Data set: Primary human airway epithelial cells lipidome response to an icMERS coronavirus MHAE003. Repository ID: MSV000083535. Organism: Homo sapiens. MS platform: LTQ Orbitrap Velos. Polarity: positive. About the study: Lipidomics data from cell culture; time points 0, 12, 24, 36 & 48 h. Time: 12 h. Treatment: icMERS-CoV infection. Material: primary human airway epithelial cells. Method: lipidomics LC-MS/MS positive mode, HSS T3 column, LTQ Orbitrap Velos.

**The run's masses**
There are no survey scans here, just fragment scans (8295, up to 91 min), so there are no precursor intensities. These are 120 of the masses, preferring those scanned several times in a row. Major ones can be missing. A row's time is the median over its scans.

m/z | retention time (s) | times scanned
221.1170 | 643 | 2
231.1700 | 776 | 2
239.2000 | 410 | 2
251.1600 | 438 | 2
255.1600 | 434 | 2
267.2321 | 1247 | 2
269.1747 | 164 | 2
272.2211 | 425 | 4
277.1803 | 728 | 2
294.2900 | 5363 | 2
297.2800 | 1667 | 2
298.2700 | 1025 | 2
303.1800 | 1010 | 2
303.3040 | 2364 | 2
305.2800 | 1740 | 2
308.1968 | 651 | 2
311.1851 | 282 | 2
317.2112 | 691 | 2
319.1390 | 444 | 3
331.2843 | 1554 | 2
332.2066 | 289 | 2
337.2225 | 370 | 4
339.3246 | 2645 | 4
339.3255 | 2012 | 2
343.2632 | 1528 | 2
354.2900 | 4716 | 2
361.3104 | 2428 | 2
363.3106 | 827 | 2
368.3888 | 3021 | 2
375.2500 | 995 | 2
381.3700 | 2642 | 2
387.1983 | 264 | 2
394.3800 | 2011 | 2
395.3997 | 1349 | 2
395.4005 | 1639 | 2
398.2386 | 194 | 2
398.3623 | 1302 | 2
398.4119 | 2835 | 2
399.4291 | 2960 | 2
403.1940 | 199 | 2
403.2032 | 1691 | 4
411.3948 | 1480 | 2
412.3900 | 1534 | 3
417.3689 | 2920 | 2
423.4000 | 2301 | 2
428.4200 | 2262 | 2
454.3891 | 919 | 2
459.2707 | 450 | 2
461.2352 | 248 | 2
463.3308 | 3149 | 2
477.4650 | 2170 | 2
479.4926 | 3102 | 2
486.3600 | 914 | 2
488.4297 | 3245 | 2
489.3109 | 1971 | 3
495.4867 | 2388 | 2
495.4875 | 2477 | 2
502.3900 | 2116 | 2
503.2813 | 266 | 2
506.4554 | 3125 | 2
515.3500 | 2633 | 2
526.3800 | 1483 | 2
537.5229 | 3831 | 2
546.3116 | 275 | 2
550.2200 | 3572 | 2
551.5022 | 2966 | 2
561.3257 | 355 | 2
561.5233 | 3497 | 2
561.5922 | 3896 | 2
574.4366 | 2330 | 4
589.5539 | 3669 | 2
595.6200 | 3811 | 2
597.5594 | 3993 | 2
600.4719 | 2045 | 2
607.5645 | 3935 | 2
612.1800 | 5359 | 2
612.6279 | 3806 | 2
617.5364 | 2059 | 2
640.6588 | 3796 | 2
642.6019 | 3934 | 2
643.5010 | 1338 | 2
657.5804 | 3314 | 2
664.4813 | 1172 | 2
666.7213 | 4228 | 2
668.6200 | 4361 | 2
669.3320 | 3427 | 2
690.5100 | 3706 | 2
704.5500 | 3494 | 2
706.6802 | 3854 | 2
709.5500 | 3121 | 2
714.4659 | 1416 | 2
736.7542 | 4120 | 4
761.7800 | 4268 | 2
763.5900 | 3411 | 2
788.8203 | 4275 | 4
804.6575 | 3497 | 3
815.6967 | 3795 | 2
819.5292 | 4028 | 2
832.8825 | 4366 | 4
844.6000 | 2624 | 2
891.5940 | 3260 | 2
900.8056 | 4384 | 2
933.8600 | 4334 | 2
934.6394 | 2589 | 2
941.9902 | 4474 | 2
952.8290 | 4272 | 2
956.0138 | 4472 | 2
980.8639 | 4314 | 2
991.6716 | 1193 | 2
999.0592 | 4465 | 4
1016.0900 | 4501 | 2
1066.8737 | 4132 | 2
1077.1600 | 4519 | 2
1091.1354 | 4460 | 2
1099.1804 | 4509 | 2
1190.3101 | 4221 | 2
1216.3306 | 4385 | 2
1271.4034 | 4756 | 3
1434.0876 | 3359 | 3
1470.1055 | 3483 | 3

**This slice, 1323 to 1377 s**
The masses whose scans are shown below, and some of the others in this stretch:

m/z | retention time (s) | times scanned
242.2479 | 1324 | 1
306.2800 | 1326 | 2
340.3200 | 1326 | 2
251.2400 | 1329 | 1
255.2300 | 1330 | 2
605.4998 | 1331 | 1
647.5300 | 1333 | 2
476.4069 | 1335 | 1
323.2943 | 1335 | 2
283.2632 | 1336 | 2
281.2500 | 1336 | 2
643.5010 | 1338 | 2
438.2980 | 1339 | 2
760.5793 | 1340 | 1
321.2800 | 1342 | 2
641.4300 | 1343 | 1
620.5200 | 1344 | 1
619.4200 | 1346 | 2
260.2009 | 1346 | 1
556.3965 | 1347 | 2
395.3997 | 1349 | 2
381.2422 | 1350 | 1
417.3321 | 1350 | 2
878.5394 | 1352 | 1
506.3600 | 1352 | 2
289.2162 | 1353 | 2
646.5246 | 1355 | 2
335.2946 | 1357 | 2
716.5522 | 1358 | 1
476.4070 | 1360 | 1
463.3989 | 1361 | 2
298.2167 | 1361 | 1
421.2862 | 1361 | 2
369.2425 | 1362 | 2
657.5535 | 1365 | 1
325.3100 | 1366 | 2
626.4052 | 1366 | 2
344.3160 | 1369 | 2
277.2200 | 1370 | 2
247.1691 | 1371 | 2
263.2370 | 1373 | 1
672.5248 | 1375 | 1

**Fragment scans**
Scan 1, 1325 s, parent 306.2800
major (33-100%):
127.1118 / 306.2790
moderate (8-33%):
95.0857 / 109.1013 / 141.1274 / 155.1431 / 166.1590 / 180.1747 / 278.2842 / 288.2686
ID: Ion formula C20H36NO+; adduct and structure open.
Peak formulas, by exact mass: m/z 306.2790 precursor; m/z 288.2686 C20H34N+ (H2O lost); m/z 278.2842 C19H36N+ (CO lost); m/z 180.1747 C12H22N+ (C8H14O lost); m/z 166.1590 C11H20N+ (C9H16O lost); m/z 155.1431 C10H19O+ (C10H17N lost); m/z 141.1274 C9H17O+ (C11H19N lost); m/z 127.1118 C8H15O+ (C12H21N lost); m/z 109.1013 C8H13+ (C12H23NO lost); m/z 95.0857 C7H11+

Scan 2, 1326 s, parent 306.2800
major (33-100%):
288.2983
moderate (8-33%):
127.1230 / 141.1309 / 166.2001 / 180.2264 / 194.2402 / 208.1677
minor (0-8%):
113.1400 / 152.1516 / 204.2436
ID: Ion formula C20H36NO+; adduct and structure open. This scan alone may not settle the call. Much of the strong signal is not assigned to this ion.

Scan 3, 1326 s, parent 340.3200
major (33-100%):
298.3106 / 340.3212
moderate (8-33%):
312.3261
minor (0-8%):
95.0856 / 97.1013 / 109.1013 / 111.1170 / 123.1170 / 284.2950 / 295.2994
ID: Ion formula C21H42NO2+; adduct and structure open.
Peak formulas, by exact mass: m/z 340.3212 precursor; m/z 312.3261 C20H42NO+ (CO lost); m/z 298.3106 C19H40NO+ (C2H2O lost); m/z 284.2950 C18H38NO+ (C3H4O lost); m/z 111.1170 C8H15+; m/z 109.1013 C8H13+; m/z 97.1013 C7H13+; m/z 95.0856 C7H11+

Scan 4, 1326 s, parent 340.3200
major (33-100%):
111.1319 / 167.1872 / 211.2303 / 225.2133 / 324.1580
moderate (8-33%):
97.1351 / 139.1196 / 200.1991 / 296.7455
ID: Ion formula probably C21H42NO2+. Much of the strong signal is not assigned to this ion.

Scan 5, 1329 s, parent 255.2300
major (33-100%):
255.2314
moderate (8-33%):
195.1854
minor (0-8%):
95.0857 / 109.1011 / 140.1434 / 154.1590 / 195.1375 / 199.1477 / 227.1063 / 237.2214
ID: C16H31O2+; most likely C16H30O2 as [M+H]+. No structure assigned.

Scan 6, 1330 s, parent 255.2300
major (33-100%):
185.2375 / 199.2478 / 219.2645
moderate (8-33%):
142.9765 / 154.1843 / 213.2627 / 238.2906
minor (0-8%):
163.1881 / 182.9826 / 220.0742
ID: Ion formula probably C16H31O2+. This scan alone may not settle the call. Much of the strong signal is not assigned to this ion.

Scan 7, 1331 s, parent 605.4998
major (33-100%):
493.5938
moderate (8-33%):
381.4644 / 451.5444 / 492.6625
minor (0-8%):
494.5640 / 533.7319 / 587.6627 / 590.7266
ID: Reads as inorganic or metal-containing ion.

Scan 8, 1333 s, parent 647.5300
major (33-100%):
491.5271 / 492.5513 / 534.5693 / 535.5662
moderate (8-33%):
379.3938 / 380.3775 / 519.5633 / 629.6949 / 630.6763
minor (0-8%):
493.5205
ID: Reads as inorganic or metal-containing ion.

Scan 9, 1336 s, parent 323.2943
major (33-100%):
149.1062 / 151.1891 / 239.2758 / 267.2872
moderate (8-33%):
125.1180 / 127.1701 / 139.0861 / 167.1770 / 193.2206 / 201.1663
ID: Ion formula C21H39O2+; adduct and structure open. This scan alone may not settle the call. Much of the strong signal is not assigned to this ion.

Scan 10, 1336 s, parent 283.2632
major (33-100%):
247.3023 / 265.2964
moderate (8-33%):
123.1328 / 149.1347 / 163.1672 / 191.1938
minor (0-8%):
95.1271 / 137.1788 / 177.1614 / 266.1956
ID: Ion formula C18H35O2+; adduct and structure open. This scan alone may not settle the call. Much of the strong signal is not assigned to this ion.

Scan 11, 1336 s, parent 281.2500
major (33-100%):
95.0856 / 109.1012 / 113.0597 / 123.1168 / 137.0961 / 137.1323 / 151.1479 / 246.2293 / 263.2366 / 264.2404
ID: No formula scored well. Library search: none.

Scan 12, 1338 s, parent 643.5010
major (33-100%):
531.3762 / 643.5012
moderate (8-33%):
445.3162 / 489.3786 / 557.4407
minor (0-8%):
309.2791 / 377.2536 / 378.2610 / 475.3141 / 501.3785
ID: Reads as inorganic or metal-containing ion. This scan alone may not settle the call.

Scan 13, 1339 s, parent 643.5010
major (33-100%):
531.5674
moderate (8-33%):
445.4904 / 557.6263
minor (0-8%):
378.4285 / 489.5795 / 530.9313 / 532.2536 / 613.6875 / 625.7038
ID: Reads as inorganic or metal-containing ion.

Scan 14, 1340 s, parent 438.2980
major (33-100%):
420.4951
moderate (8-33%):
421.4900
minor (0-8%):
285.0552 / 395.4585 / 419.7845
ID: Ion formula C21H45NO6P+; adduct and structure open. This scan alone may not settle the call. Much of the strong signal is not assigned to this ion.

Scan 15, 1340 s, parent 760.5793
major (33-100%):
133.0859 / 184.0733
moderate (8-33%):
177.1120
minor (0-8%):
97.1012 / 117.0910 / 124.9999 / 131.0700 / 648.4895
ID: PC 34:1, C42H82NO8P, [M+H]+; phosphatidylcholine by its class-specific fragments. Only the total of carbons and double bonds is known.
Peak formulas, by exact mass: m/z 184.0733 C5H15NO4P+; m/z 117.0910 C6H13O2+

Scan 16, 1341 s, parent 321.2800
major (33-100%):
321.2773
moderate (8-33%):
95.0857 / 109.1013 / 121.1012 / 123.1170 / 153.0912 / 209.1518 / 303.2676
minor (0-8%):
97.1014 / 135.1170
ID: Ion formula probably C21H37O2+.
Peak formulas, by exact mass: m/z 321.2773 precursor; m/z 303.2676 C21H35O+ (H2O lost); m/z 153.0912 C9H13O2+ (C12H24 lost); m/z 135.1170 C10H15+ (C11H22O2 lost); m/z 123.1170 C9H15+ (C12H22O2 lost); m/z 121.1012 C9H13+; m/z 109.1013 C8H13+; m/z 97.1014 C7H13+; m/z 95.0857 C7H11+

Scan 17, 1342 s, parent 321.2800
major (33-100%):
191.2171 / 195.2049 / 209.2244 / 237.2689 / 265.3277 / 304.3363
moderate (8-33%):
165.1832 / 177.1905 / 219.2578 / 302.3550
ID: Ion formula probably C21H37O2+. This scan alone may not settle the call. Much of the strong signal is not assigned to this ion.

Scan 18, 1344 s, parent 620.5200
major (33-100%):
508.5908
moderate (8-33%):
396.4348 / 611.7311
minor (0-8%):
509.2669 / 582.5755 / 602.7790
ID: Reads as inorganic or metal-containing ion.

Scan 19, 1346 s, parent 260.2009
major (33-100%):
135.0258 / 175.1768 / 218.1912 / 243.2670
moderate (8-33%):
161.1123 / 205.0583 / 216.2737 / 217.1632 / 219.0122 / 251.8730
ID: Precursor loses C2H2O to 218.1912. No formula scored well. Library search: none.

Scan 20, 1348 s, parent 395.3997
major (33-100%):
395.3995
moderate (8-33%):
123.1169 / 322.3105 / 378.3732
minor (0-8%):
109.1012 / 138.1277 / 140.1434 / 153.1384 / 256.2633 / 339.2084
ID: [M+H]+ of C25H50N2O; a weak lead is N-(2,2,6,6-tetramethylpiperidin-4-yl)hexadecanamide, CCCCCCCCCCCCCCCC(=O)NC1CC(C)(C)NC(C)(C)C1 or something close to it. Likely class: Fatty Acyls.
Peak formulas, by exact mass: m/z 395.3995 precursor; m/z 378.3732 C25H48NO+ (NH3 lost); m/z 322.3105 C21H40NO+ (C4H11N lost); m/z 256.2633 C16H34NO+ (C9H17N lost); m/z 153.1384 C9H17N2+; m/z 140.1434 C9H18N+; m/z 138.1277 C9H16N+; m/z 123.1169 C9H15+; m/z 109.1012 C8H13+

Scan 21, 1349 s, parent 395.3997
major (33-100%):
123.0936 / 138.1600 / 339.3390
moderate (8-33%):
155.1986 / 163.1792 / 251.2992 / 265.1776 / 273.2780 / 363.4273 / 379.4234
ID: Ion formula C25H51N2O+; adduct and structure open. This scan alone may not settle the call. Much of the strong signal is not assigned to this ion.

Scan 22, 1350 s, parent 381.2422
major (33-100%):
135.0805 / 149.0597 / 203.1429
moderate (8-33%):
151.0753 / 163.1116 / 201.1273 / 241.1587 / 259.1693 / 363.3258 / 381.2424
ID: Ion formula probably C25H33O3+.
Peak formulas, by exact mass: m/z 381.2424 precursor; m/z 259.1693 C17H23O2+ (C8H10O lost); m/z 241.1587 C17H21O+ (C8H12O2 lost); m/z 203.1429 C14H19O+ (C11H14O2 lost); m/z 201.1273 C14H17O+ (C11H16O2 lost); m/z 163.1116 C11H15O+; m/z 151.0753 C9H11O2+; m/z 149.0597 C9H9O2+; m/z 135.0805 C9H11O+

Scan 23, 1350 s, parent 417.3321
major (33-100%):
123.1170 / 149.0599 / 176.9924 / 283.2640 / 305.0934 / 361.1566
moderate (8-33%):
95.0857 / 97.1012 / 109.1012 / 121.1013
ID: Fragments with one fitting formula: 123.1170 C9H15+, 121.1013 C9H13+, 109.1012 C8H13+, 97.1012 C7H13+, 95.0857 C7H11+. No formula scored well. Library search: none.

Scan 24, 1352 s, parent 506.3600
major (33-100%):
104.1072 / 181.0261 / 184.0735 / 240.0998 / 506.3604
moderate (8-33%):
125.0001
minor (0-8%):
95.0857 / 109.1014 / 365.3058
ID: Tentatively the lipid LPC O-18:2 (C26H52NO6P, [M+H]+).
Peak formulas, by exact mass: m/z 506.3604 precursor; m/z 365.3058 C23H41O3+; m/z 240.0998 C8H19NO5P+; m/z 184.0735 C5H15NO4P+; m/z 181.0261 C5H10O5P+; m/z 125.0001 C2H6O4P+; m/z 104.1072 C5H14NO+

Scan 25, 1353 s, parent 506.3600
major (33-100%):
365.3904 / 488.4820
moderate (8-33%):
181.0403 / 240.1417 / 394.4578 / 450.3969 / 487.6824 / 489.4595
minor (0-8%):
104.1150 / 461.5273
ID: Ion formula C26H53NO6P+; adduct and structure open. This scan alone may not settle the call.

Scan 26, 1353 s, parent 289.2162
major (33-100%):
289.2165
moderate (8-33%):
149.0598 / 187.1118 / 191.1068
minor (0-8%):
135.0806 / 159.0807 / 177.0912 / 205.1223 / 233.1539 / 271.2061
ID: Ion formula C19H29O2+; adduct and structure open.
Peak formulas, by exact mass: m/z 289.2165 precursor; m/z 271.2061 C19H27O+ (H2O lost); m/z 233.1539 C15H21O2+ (C4H8 lost); m/z 205.1223 C13H17O2+ (C6H12 lost); m/z 191.1068 C12H15O2+ (C7H14 lost); m/z 187.1118 C13H15O+ (C6H14O lost); m/z 177.0912 C11H13O2+ (C8H16 lost); m/z 159.0807 C11H11O+ (C8H18O lost); m/z 149.0598 C9H9O2+ (C10H20 lost); m/z 135.0806 C9H11O+ (C10H18O lost)

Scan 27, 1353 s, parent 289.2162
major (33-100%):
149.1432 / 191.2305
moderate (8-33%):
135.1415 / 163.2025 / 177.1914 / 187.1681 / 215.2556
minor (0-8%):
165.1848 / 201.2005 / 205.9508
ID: Ion formula C19H29O2+; adduct and structure open. This scan alone may not settle the call. Much of the strong signal is not assigned to this ion.

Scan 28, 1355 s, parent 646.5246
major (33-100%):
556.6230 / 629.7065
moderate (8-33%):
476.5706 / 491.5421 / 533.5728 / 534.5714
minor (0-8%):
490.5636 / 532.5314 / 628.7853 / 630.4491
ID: Reads as inorganic or metal-containing ion.

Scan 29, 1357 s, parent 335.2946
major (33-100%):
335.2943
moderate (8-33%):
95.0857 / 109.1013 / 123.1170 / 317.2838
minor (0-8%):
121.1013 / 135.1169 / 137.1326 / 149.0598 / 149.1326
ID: C22H39O2+; most likely C22H38O2 as [M+H]+. No structure assigned.
Peak formulas, by exact mass: m/z 335.2943 precursor; m/z 317.2838 C22H37O+ (H2O lost); m/z 149.1326 C11H17+ (C11H22O2 lost); m/z 137.1326 C10H17+ (C12H22O2 lost); m/z 135.1169 C10H15+; m/z 123.1170 C9H15+; m/z 121.1013 C9H13+; m/z 109.1013 C8H13+; m/z 95.0857 C7H11+

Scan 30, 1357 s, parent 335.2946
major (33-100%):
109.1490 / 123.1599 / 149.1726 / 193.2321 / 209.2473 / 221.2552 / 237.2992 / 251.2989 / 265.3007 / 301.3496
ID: Ion formula C22H39O2+; adduct and structure open. This scan alone may not settle the call. Much of the strong signal is not assigned to this ion.

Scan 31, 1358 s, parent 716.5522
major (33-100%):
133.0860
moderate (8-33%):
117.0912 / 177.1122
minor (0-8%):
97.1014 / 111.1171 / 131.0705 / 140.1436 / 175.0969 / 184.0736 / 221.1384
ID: [M+NH4]+ of C36H74O12; a weak lead is CCCCCCCCCCCCCCOCCOCCOCCOCCOCCOCCOCCOCCOCCOCCOCCO or something close to it.
Peak formulas, by exact mass: m/z 177.1122 C8H17O4+; m/z 133.0860 C6H13O3+; m/z 131.0705 C6H11O3+; m/z 117.0912 C6H13O2+; m/z 111.1171 C8H15+; m/z 97.1014 C7H13+

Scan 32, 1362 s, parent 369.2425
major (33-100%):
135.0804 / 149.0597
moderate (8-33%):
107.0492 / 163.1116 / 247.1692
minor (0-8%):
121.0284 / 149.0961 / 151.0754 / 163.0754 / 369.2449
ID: C24H33O3+; most likely C24H32O3 as [M+H]+. No structure assigned.
Peak formulas, by exact mass: m/z 369.2449 precursor; m/z 247.1692 C16H23O2+ (C8H10O lost); m/z 163.1116 C11H15O+; m/z 163.0754 C10H11O2+; m/z 151.0754 C9H11O2+; m/z 149.0961 C10H13O+; m/z 149.0597 C9H9O2+; m/z 135.0804 C9H11O+; m/z 107.0492 C7H7O+

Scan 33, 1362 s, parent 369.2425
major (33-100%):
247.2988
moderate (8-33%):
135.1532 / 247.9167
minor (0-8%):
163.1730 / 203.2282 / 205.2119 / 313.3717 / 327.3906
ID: Ion formula C24H33O3+; adduct and structure open. This scan alone may not settle the call. Much of the strong signal is not assigned to this ion.

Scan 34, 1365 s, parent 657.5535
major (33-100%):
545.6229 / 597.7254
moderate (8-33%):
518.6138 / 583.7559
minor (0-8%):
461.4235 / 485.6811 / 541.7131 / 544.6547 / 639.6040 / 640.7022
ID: Reads as inorganic or metal-containing ion.

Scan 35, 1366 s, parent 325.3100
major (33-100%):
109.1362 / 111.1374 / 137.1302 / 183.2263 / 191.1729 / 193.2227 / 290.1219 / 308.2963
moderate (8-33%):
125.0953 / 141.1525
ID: Ion formula C21H41O2+; adduct and structure open. This scan alone may not settle the call. Much of the strong signal is not assigned to this ion.

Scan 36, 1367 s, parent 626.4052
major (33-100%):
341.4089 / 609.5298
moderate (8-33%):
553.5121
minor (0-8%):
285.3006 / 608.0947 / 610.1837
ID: Ion formula C37H56NO7+; adduct and structure open. This scan alone may not settle the call. Much of the strong signal is not assigned to this ion.

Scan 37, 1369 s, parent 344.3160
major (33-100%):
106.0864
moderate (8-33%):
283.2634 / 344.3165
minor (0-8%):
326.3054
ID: Likely N,N-bis(2-hydroxyethyl)hexadecanamide, CCCCCCCCCCCCCCCC(=O)N(CCO)CCO or a close isomer (C20H41NO3, [M+H]+).
Peak formulas, by exact mass: m/z 344.3165 precursor; m/z 326.3054 C20H40NO2+ (H2O lost); m/z 283.2634 C18H35O2+ (C2H7NO lost); m/z 106.0864 C4H12NO2+

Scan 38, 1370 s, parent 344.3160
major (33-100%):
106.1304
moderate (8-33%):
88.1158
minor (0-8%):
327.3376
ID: Ion formula C20H42NO3+; adduct and structure open. Much of the strong signal is not assigned to this ion.

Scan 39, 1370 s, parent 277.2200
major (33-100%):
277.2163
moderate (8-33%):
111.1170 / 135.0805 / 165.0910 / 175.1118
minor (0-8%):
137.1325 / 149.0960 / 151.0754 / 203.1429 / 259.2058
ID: No formula scored well. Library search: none.

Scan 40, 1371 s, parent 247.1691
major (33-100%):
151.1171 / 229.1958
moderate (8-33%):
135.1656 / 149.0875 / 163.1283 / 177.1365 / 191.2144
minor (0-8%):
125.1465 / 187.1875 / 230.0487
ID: Ion formula C16H23O2+; adduct and structure open. This scan alone may not settle the call. Much of the strong signal is not assigned to this ion.

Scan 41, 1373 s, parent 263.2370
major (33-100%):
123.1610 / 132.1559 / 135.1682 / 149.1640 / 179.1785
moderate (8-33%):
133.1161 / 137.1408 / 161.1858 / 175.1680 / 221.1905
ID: Ion formula probably C18H31O+. This scan alone may not settle the call. Much of the strong signal is not assigned to this ion.

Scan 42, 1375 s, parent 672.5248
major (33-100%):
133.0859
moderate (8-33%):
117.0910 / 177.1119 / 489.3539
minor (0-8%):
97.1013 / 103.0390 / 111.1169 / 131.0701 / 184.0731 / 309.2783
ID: C34H74NO11+; most likely C34H70O11 as [M+NH4]+. No structure assigned. This scan alone may not settle the call.
Peak formulas, by exact mass: m/z 309.2783 C20H37O2+; m/z 177.1119 C8H17O4+; m/z 133.0859 C6H13O3+; m/z 117.0910 C6H13O2+; m/z 111.1169 C8H15+; m/z 103.0390 C4H7O3+; m/z 97.1013 C7H13+
Candidates for C34H70O11 [M+NH4]+, with the chance of each: 0.39 CCCCCCCCCCCCCCOCCOCCOCCOCCOCCOCCOCCOCCOCCOCCO; 0.61 not listed

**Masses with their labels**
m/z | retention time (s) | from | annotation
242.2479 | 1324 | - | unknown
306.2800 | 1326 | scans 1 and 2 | C20H36NO+
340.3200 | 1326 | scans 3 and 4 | C21H42NO2+
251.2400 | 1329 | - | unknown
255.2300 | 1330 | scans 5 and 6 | probably C16H30O2 [M+H]+
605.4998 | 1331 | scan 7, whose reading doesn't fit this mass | unknown
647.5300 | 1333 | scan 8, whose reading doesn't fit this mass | unknown
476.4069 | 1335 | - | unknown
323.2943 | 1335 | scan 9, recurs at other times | probably C21H39O2+ (the spectrum may be mixed) (perhaps background, or a peak's tail)
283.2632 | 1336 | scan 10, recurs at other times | probably C18H35O2+ (the spectrum may be mixed) (perhaps background, or a peak's tail)
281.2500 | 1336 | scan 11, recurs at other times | unknown (perhaps background, or a peak's tail)
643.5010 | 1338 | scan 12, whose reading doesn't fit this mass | unknown
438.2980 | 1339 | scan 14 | probably C21H45NO6P+ (the spectrum may be mixed)
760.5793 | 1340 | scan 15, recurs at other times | PC 34:1, C42H82NO8P [M+H]+ (perhaps background, or a peak's tail)
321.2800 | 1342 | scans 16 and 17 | tentatively C21H37O2+
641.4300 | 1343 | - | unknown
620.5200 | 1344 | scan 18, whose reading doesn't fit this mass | unknown
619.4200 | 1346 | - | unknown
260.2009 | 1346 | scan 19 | unknown
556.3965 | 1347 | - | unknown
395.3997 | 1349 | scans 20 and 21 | tentatively N-(2,2,6,6-tetramethylpiperidin-4-yl)hexadecanamide or an isomer, C25H50N2O [M+H]+, usually a lab contaminant
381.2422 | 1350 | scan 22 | tentatively C25H33O3+
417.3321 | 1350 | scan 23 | unknown
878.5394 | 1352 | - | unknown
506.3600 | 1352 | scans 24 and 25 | tentatively LPC O-18:2, C26H52NO6P [M+H]+
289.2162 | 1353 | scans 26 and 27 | C19H29O2+
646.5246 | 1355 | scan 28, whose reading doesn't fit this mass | unknown
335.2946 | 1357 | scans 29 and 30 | probably C22H38O2 [M+H]+
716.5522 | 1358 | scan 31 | tentatively CCCCCCCCCCCCCCOCCOCCOCCOCCOCCOCCOCCOCCOCCOCCOCCO or an isomer, C36H74O12 [M+NH4]+, usually a lab contaminant
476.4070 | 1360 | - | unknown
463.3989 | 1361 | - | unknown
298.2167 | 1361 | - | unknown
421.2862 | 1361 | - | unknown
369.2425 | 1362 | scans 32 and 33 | probably C24H32O3 [M+H]+
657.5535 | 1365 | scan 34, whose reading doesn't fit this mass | unknown
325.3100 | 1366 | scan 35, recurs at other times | probably C21H41O2+ (the spectrum may be mixed) (perhaps background, or a peak's tail)
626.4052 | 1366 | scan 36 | probably C37H56NO7+ (the spectrum may be mixed)
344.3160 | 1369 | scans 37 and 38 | likely N,N-bis(2-hydroxyethyl)hexadecanamide or an isomer, C20H41NO3 [M+H]+, usually a lab contaminant
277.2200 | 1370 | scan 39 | unknown
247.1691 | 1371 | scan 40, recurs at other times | probably C16H23O2+ (the spectrum may be mixed) (perhaps background, or a peak's tail)
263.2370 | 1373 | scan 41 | tentatively C18H31O+ (the spectrum may be mixed)
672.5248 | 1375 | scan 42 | probably C34H70O11 [M+NH4]+